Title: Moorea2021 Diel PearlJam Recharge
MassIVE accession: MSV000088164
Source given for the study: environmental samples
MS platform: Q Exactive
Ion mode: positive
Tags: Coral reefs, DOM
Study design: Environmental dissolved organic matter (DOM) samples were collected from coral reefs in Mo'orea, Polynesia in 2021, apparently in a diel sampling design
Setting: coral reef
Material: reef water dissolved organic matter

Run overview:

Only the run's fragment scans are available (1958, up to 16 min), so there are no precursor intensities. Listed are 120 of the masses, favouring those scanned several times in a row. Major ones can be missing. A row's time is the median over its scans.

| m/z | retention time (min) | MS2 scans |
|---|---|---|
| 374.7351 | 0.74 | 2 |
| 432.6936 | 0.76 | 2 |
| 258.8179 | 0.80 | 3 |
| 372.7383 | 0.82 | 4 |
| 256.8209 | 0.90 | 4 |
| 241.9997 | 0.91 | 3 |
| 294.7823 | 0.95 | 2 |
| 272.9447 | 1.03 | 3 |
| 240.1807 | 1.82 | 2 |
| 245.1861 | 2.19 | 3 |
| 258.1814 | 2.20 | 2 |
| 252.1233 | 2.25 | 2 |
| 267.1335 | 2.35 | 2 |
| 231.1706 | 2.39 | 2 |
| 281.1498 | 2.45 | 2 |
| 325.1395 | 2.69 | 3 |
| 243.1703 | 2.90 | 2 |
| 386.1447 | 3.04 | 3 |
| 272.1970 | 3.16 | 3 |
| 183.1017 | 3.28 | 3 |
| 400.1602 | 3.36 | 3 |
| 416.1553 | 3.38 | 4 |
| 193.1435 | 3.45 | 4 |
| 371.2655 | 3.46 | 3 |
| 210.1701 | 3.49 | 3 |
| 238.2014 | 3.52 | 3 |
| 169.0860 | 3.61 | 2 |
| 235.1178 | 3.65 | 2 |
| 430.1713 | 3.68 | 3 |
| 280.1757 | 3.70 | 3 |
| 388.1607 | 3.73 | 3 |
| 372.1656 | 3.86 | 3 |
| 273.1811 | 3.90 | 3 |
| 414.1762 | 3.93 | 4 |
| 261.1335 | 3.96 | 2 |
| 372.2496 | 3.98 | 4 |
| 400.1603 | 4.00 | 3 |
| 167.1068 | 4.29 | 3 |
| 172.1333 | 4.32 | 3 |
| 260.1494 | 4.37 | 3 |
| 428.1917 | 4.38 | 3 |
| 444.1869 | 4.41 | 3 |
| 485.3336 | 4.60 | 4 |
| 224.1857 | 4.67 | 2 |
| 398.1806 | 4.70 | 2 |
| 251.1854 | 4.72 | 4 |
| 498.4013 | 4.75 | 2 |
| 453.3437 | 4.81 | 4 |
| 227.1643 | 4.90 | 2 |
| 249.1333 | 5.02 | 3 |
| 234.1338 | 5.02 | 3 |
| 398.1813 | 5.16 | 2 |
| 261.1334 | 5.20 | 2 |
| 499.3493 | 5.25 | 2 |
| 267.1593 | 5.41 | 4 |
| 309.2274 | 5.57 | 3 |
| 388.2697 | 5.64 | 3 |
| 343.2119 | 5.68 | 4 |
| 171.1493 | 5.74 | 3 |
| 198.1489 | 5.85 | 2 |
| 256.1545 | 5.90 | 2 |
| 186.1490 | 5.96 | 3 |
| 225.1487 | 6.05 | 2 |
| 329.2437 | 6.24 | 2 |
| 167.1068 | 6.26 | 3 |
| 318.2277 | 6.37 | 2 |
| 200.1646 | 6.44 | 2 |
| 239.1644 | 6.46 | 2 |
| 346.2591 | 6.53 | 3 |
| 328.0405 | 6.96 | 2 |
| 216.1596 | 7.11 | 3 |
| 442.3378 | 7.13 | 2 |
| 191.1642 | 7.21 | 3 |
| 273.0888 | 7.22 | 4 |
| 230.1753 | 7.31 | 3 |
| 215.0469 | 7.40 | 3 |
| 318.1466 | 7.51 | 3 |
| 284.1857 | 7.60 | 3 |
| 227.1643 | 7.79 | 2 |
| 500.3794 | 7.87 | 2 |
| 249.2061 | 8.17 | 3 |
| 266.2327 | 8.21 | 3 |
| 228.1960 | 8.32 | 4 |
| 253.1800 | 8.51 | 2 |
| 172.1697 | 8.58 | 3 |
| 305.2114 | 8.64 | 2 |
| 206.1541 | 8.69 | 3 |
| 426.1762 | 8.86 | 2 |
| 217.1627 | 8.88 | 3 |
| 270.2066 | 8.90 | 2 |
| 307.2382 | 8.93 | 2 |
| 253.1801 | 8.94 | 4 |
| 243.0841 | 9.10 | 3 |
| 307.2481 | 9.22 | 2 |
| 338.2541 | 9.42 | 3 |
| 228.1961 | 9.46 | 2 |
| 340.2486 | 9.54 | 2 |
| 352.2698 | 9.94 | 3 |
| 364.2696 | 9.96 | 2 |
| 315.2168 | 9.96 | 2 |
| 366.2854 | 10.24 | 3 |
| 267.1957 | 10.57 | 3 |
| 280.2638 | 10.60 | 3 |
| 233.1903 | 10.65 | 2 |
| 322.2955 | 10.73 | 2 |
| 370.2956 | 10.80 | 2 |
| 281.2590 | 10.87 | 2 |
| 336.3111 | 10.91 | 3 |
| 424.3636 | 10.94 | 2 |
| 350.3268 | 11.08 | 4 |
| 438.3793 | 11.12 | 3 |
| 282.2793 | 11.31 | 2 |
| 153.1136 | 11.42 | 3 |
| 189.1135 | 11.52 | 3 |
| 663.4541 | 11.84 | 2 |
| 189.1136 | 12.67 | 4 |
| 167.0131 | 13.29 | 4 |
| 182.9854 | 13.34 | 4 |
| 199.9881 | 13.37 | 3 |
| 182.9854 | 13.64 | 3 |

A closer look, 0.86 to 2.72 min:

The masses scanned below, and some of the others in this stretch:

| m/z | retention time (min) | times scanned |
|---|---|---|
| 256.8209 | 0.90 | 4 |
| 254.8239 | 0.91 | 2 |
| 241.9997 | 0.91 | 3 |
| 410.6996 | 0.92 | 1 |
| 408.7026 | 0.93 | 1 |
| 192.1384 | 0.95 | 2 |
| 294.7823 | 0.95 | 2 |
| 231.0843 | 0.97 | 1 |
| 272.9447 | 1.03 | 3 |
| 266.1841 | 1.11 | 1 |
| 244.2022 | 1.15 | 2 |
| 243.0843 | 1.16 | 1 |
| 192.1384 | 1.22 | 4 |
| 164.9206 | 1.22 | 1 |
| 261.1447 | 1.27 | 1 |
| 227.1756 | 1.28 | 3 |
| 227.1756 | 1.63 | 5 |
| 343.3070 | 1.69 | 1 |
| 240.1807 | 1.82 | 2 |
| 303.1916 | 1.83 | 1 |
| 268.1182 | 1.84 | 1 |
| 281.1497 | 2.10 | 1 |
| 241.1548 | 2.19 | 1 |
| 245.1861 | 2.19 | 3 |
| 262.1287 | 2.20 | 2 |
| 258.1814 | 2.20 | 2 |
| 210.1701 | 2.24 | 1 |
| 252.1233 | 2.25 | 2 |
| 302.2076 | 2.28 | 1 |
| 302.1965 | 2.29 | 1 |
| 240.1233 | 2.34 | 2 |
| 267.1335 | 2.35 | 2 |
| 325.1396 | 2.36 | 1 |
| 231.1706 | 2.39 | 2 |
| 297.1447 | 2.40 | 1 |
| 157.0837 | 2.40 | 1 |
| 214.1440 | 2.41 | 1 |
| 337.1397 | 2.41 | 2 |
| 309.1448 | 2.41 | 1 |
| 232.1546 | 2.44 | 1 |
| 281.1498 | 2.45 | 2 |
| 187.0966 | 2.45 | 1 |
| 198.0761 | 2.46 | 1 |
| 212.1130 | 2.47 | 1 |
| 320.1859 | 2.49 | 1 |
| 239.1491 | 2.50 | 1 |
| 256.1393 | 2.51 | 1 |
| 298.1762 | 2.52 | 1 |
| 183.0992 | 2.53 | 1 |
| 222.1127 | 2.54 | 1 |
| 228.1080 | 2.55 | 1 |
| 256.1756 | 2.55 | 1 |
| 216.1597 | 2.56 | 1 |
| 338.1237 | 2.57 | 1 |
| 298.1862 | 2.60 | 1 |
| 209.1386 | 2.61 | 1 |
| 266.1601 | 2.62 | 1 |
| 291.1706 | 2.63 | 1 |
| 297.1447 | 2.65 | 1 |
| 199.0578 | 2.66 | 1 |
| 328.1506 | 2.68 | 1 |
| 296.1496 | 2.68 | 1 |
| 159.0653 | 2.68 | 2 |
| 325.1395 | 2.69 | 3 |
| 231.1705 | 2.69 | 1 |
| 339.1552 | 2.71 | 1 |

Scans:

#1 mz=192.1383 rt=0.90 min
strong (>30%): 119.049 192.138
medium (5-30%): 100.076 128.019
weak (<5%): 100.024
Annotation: Composition C12H18NO+; not identified further. Estimated probability 1.00. Likely class: Benzene and substituted derivatives.
Peak formulas, by exact mass: 100.076 = C5H10NO+ (loss of C7H8); 119.049 = C8H7O+ (loss of C4H11N); 192.138 = precursor

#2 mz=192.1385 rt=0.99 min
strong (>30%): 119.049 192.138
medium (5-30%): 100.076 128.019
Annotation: Composition C12H18NO+; not identified further. Estimated probability 1.00.
Peak formulas, by exact mass: 100.076 = C5H10NO+ (loss of C7H8); 119.049 = C8H7O+ (loss of C4H11N); 192.138 = precursor

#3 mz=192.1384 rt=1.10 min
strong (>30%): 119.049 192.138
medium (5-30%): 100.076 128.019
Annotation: Composition C12H18NO+; not identified further. Estimated probability 1.00.
Peak formulas, by exact mass: 100.076 = C5H10NO+ (loss of C7H8); 119.049 = C8H7O+ (loss of C4H11N); 192.138 = precursor

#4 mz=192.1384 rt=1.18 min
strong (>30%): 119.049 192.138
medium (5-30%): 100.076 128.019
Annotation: Composition C12H18NO+; not identified further. Estimated probability 1.00. Likely class: Benzene and substituted derivatives.
Peak formulas, by exact mass: 100.076 = C5H10NO+ (loss of C7H8); 119.049 = C8H7O+ (loss of C4H11N); 192.138 = precursor

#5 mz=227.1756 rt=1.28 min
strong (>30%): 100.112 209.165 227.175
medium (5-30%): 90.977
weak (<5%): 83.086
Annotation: Composition C12H23N2O2+; not identified further. Estimated probability 1.00.
Peak formulas, by exact mass: 100.112 = C6H14N+; 209.165 = C12H21N2O+ (loss of H2O); 227.175 = precursor

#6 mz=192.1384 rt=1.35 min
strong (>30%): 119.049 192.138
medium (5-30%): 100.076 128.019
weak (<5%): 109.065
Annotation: Composition C12H18NO+; not identified further. Estimated probability 1.00.
Peak formulas, by exact mass: 100.076 = C5H10NO+ (loss of C7H8); 119.049 = C8H7O+ (loss of C4H11N); 192.138 = precursor

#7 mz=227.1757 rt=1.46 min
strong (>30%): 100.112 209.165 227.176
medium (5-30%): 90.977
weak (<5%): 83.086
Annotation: Composition C12H23N2O2+; not identified further. Estimated probability 1.00.
Peak formulas, by exact mass: 83.086 = C6H11+; 100.112 = C6H14N+; 209.165 = C12H21N2O+ (loss of H2O); 227.176 = precursor

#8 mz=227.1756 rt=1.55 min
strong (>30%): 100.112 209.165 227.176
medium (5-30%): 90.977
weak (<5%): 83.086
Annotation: Composition C12H23N2O2+; not identified further. Estimated probability 1.00.
Peak formulas, by exact mass: 83.086 = C6H11+; 100.112 = C6H14N+; 209.165 = C12H21N2O+ (loss of H2O); 227.176 = precursor

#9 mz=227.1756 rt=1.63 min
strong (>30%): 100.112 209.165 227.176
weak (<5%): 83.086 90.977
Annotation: Composition C12H23N2O2+; not identified further. Estimated probability 1.00.
Peak formulas, by exact mass: 100.112 = C6H14N+; 209.165 = C12H21N2O+ (loss of H2O); 227.176 = precursor

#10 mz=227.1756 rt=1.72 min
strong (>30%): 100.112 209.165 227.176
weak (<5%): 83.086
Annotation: Composition C12H23N2O2+; not identified further. Estimated probability 1.00.
Peak formulas, by exact mass: 100.112 = C6H14N+; 209.165 = C12H21N2O+ (loss of H2O); 227.176 = precursor

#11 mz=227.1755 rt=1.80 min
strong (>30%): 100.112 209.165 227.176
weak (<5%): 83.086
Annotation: Composition C12H23N2O2+; not identified further. Estimated probability 1.00.
Peak formulas, by exact mass: 83.086 = C6H11+; 100.112 = C6H14N+; 209.165 = C12H21N2O+ (loss of H2O); 227.176 = precursor

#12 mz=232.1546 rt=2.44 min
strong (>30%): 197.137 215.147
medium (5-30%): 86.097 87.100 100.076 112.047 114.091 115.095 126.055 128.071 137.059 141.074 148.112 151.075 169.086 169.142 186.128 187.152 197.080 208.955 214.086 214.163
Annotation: Ion formula probably C11H22NO4+.

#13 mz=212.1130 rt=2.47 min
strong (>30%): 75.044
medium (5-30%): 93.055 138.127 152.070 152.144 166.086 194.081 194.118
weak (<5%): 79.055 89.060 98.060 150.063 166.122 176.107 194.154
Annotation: Ion formula probably C7H18NO6+. Estimated probability 0.85.
Peak formulas, by exact mass: 75.044 = C3H7O2+; 93.055 = C3H9O3+

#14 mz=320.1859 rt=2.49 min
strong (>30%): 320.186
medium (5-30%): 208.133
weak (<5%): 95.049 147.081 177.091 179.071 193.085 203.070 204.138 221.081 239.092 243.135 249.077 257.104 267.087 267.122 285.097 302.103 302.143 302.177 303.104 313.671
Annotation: Ion formula probably C18H26NO4+. Estimated probability 0.72.
Peak formulas, by exact mass: 95.049 = C6H7O+; 147.081 = C10H11O+; 177.091 = C11H13O2+; 179.071 = C10H11O3+; 193.085 = C11H13O3+; 203.070 = C12H11O3+; 204.138 = C13H18NO+; 208.133 = C12H18NO2+; 221.081 = C12H13O4+ (loss of C6H13N); 302.177 = C18H24NO3+ (loss of H2O); 320.186 = precursor

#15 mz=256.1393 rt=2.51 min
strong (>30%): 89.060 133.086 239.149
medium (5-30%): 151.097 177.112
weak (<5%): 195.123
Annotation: C9H22NO7+; most likely C9H18O7 as [M+NH4]+. No structure assigned. Estimated probability 0.78.
Structure candidates for C9H18O7 [M+NH4]+, most likely first: O=C(O)OCCOCCOCCOCCO: 0.47; something else: 0.53
Peak formulas, by exact mass: 89.060 = C4H9O2+; 133.086 = C6H13O3+; 151.097 = C6H15O4+; 177.112 = C8H17O4+ (loss of CH5NO3); 195.123 = C8H19O5+ (loss of CH3NO2)

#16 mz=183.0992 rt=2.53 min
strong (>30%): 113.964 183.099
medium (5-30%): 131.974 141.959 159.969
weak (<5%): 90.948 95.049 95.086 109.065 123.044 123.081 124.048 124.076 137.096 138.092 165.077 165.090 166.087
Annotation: Ion formula probably C6H11N6O+. This spectrum alone may not be enough to confirm it.

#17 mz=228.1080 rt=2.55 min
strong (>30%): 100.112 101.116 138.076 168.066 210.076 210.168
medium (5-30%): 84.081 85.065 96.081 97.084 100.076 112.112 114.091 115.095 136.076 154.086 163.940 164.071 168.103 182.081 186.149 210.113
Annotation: By mass alone: 168.103 C9H14NO2+.

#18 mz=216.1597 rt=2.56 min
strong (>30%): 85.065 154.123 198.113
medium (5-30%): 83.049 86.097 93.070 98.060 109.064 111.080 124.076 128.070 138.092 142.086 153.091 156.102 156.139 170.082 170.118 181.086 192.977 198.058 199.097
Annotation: C11H22NO3+; most likely C11H21NO3 as [M+H]+. No structure assigned. Estimated probability 0.82.
Peak formulas, by exact mass: 83.049 = C5H7O+; 85.065 = C5H9O+; 86.097 = C5H12N+; 93.070 = C7H9+; 98.060 = C5H8NO+; 109.064 = C7H9O+; 111.080 = C7H11O+; 128.070 = C6H10NO2+ (loss of C5H12O); 138.092 = C8H12NO+; 142.086 = C7H12NO2+ (loss of C4H10O); 153.091 = C9H13O2+; 154.123 = C9H16NO+ (loss of C2H6O2); 156.102 = C8H14NO2+ (loss of C3H8O); 156.139 = C9H18NO+ (loss of C2H4O2); 170.118 = C9H16NO2+ (loss of C2H6O)

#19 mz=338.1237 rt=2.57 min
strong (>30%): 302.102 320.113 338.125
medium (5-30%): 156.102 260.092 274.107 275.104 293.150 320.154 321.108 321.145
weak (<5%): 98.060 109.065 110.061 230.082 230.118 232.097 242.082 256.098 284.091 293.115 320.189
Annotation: C16H20NO7+; most likely C16H19NO7 as [M+H]+. No structure assigned. Estimated probability 0.85.
Peak formulas, by exact mass: 98.060 = C5H8NO+; 109.065 = C7H9O+; 110.061 = C6H8NO+; 156.102 = C8H14NO2+; 230.082 = C13H12NO3+; 230.118 = C14H16NO2+; 232.097 = C13H14NO3+; 242.082 = C14H12NO3+; 260.092 = C14H14NO4+ (loss of C2H6O3); 284.091 = C16H14NO4+ (loss of 3 H2O); 302.102 = C16H16NO5+ (loss of 2 H2O); 320.113 = C16H18NO6+ (loss of H2O); 338.125 = precursor

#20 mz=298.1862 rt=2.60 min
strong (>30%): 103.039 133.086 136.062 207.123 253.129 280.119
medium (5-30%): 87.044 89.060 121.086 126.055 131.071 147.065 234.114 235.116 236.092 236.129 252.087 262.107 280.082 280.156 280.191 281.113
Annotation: C12H28NO7+; most likely C12H24O7 as [M+NH4]+. No structure assigned. Estimated probability 0.78.
Structure candidates for C12H24O7 [M+NH4]+, most likely first: CCOC(=O)COCCOCCOCCOCCO: 0.26; something else: 0.74
Peak formulas, by exact mass: 87.044 = C4H7O2+; 89.060 = C4H9O2+; 103.039 = C4H7O3+; 121.086 = C5H13O3+; 131.071 = C6H11O3+; 133.086 = C6H13O3+; 147.065 = C6H11O4+; 207.123 = C9H19O5+ (loss of C3H9NO2); 253.129 = C10H21O7+ (loss of C2H7N)

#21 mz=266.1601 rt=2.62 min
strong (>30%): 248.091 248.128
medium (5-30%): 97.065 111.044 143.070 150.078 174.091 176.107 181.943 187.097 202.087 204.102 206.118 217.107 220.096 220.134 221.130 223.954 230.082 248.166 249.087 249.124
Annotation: C11H24NO6+; most likely C11H20O6 as [M+NH4]+. No structure assigned.

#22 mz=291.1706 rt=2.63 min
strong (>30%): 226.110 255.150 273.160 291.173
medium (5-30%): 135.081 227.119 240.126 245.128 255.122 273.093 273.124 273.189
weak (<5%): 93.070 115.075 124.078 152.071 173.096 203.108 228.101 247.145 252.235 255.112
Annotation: C16H23N2O3+; most likely C16H22N2O3 as [M+H]+. No structure assigned. Estimated probability 0.77.
Peak formulas, by exact mass: 93.070 = C7H9+; 135.081 = C9H11O+; 152.071 = C8H10NO2+; 173.096 = C12H13O+; 226.110 = C14H14N2O+•; 227.119 = C14H15N2O+; 240.126 = C15H16N2O+•; 255.150 = C16H19N2O+ (loss of 2 H2O); 273.160 = C16H21N2O2+ (loss of H2O); 291.173 = precursor

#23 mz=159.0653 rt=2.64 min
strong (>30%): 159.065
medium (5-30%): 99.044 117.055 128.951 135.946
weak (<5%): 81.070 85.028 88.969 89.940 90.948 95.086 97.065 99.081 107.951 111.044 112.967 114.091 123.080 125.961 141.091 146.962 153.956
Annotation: C7H11O4+; most likely C7H10O4 as [M+H]+. No structure assigned.

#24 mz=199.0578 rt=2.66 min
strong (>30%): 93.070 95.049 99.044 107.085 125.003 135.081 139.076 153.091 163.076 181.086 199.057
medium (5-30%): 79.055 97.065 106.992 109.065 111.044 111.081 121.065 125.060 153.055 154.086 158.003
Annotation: Ion formula probably C7H12NaO5+. Another ion of the same compound would help confirm this.

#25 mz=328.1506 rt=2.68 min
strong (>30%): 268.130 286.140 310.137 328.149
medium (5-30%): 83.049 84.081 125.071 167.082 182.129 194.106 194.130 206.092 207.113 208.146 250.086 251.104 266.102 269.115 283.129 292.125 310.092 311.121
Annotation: Losses from the precursor: C2H2O to 286.140, CH3NO to 283.129, C2H4O2 to 268.130, C8H13NO5 to 125.071. By mass alone: 167.082 C8H11N2O2+, 125.071 C6H9N2O+, 84.081 C5H10N+, 83.049 C5H7O+. Possible markers: 84.081 (lysine or pipecolate immonium).

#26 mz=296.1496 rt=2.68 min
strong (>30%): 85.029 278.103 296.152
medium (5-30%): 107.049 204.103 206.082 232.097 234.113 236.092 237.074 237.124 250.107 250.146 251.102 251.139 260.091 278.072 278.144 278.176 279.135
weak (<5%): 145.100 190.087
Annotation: Composition C15H22NO5+; not identified further.

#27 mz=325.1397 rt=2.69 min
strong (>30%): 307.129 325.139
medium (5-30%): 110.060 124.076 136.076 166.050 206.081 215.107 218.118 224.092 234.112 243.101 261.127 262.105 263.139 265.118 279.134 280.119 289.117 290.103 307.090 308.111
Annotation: C15H21N2O6+; most likely C15H20N2O6 as [M+H]+. No structure assigned. Estimated probability 0.71.
Peak formulas, by exact mass: 110.060 = C6H8NO+; 124.076 = C7H10NO+; 136.076 = C8H10NO+; 166.050 = C8H8NO3+; 206.081 = C11H12NO3+; 215.107 = C14H15O2+; 218.118 = C13H16NO2+; 224.092 = C11H14NO4+; 234.112 = C13H16NO3+ (loss of C2H5NO3); 263.139 = C14H19N2O3+ (loss of CH2O3); 265.118 = C13H17N2O4+ (loss of C2H4O2); 279.134 = C14H19N2O4+ (loss of CH2O2); 280.119 = C14H18NO5+ (loss of CH3NO); 290.103 = C15H16NO5+ (loss of H2O + NH3); 307.129 = C15H19N2O5+ (loss of H2O); 325.139 = precursor

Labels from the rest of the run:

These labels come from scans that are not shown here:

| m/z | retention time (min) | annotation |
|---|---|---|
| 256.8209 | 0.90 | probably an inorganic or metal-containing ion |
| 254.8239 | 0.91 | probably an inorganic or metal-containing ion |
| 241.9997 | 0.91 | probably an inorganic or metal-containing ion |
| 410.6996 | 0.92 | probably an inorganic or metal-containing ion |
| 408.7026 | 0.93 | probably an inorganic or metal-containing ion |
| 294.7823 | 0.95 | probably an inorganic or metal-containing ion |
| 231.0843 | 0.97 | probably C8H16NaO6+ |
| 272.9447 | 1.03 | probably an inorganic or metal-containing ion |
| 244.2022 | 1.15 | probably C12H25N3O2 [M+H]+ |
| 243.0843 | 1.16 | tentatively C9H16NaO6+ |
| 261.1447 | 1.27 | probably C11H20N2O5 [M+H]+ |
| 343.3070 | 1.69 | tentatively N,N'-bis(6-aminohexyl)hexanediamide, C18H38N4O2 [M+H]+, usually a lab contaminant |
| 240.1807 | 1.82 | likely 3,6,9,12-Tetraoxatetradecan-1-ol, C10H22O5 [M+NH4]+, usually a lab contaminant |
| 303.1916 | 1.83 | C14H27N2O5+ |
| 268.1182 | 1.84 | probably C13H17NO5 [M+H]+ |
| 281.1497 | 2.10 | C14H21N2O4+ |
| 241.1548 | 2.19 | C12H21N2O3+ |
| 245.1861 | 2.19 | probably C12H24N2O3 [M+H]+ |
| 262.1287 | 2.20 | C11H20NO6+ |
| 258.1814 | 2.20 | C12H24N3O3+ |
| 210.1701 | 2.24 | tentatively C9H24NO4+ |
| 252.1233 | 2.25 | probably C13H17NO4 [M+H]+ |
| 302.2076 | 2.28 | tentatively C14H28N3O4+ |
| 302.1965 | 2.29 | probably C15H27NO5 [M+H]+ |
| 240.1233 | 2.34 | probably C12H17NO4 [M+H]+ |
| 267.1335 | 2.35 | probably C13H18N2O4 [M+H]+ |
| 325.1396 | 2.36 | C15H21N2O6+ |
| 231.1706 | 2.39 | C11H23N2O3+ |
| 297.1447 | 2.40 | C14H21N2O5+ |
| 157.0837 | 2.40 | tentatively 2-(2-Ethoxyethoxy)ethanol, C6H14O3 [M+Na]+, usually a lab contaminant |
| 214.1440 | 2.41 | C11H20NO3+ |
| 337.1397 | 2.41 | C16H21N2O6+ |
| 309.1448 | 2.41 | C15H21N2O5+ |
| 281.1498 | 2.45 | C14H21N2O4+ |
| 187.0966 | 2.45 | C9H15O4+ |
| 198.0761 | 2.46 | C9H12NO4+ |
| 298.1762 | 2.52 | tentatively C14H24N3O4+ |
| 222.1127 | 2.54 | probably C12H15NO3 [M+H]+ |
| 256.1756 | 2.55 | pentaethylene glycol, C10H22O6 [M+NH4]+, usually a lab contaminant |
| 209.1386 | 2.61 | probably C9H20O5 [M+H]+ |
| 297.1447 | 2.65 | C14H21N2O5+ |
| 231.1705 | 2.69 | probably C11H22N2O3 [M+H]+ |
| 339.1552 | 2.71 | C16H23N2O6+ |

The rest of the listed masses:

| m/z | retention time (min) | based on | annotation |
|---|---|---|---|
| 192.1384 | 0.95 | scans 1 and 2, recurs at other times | C12H18NO+ (perhaps background, or a peak's tail) |
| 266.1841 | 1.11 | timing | probably [M+Na]+ of the molecule that gives 244.2022 (C12H25N3O2) |
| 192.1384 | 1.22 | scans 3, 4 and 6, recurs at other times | C12H18NO+ (perhaps background, or a peak's tail) |
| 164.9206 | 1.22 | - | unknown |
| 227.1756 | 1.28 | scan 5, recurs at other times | C12H23N2O2+ (perhaps background, or a peak's tail) |
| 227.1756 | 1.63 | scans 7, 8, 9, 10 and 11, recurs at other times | C12H23N2O2+ (perhaps background, or a peak's tail) |
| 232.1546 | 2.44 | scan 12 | tentatively C11H22NO4+ |
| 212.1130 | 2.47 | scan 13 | tentatively C7H18NO6+ |
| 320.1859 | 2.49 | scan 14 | tentatively C18H26NO4+ |
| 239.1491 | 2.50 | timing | probably [M+H]+ of the molecule that gives 256.1756 (pentaethylene glycol), usually a lab contaminant |
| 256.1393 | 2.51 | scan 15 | probably C9H18O7 [M+NH4]+ |
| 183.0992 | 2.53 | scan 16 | tentatively C6H11N6O+ |
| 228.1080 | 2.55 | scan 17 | unknown |
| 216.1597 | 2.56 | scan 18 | probably C11H21NO3 [M+H]+ |
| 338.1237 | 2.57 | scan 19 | probably C16H19NO7 [M+H]+ |
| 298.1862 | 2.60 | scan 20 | probably C12H24O7 [M+NH4]+ |
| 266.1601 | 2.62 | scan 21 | probably C11H20O6 [M+NH4]+ |
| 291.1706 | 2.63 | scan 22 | probably C16H22N2O3 [M+H]+ |
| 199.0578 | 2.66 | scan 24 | tentatively C7H12NaO5+ |
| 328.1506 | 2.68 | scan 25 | unknown |
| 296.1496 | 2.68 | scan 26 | probably C15H22NO5+ |
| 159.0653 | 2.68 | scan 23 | probably C7H10O4 [M+H]+ |
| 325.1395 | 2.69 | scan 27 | probably C15H20N2O6 [M+H]+ |

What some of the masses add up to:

- At 1.15 min, 2 masses probably come from one molecule, C12H25N3O2: 244.2022 [M+H]+ and 266.1841 [M+Na]+.
- At 2.55 min, 2 masses probably come from one molecule, pentaethylene glycol (C10H22O6), usually a lab contaminant: 256.1756 [M+NH4]+ and 239.1491 [M+H]+.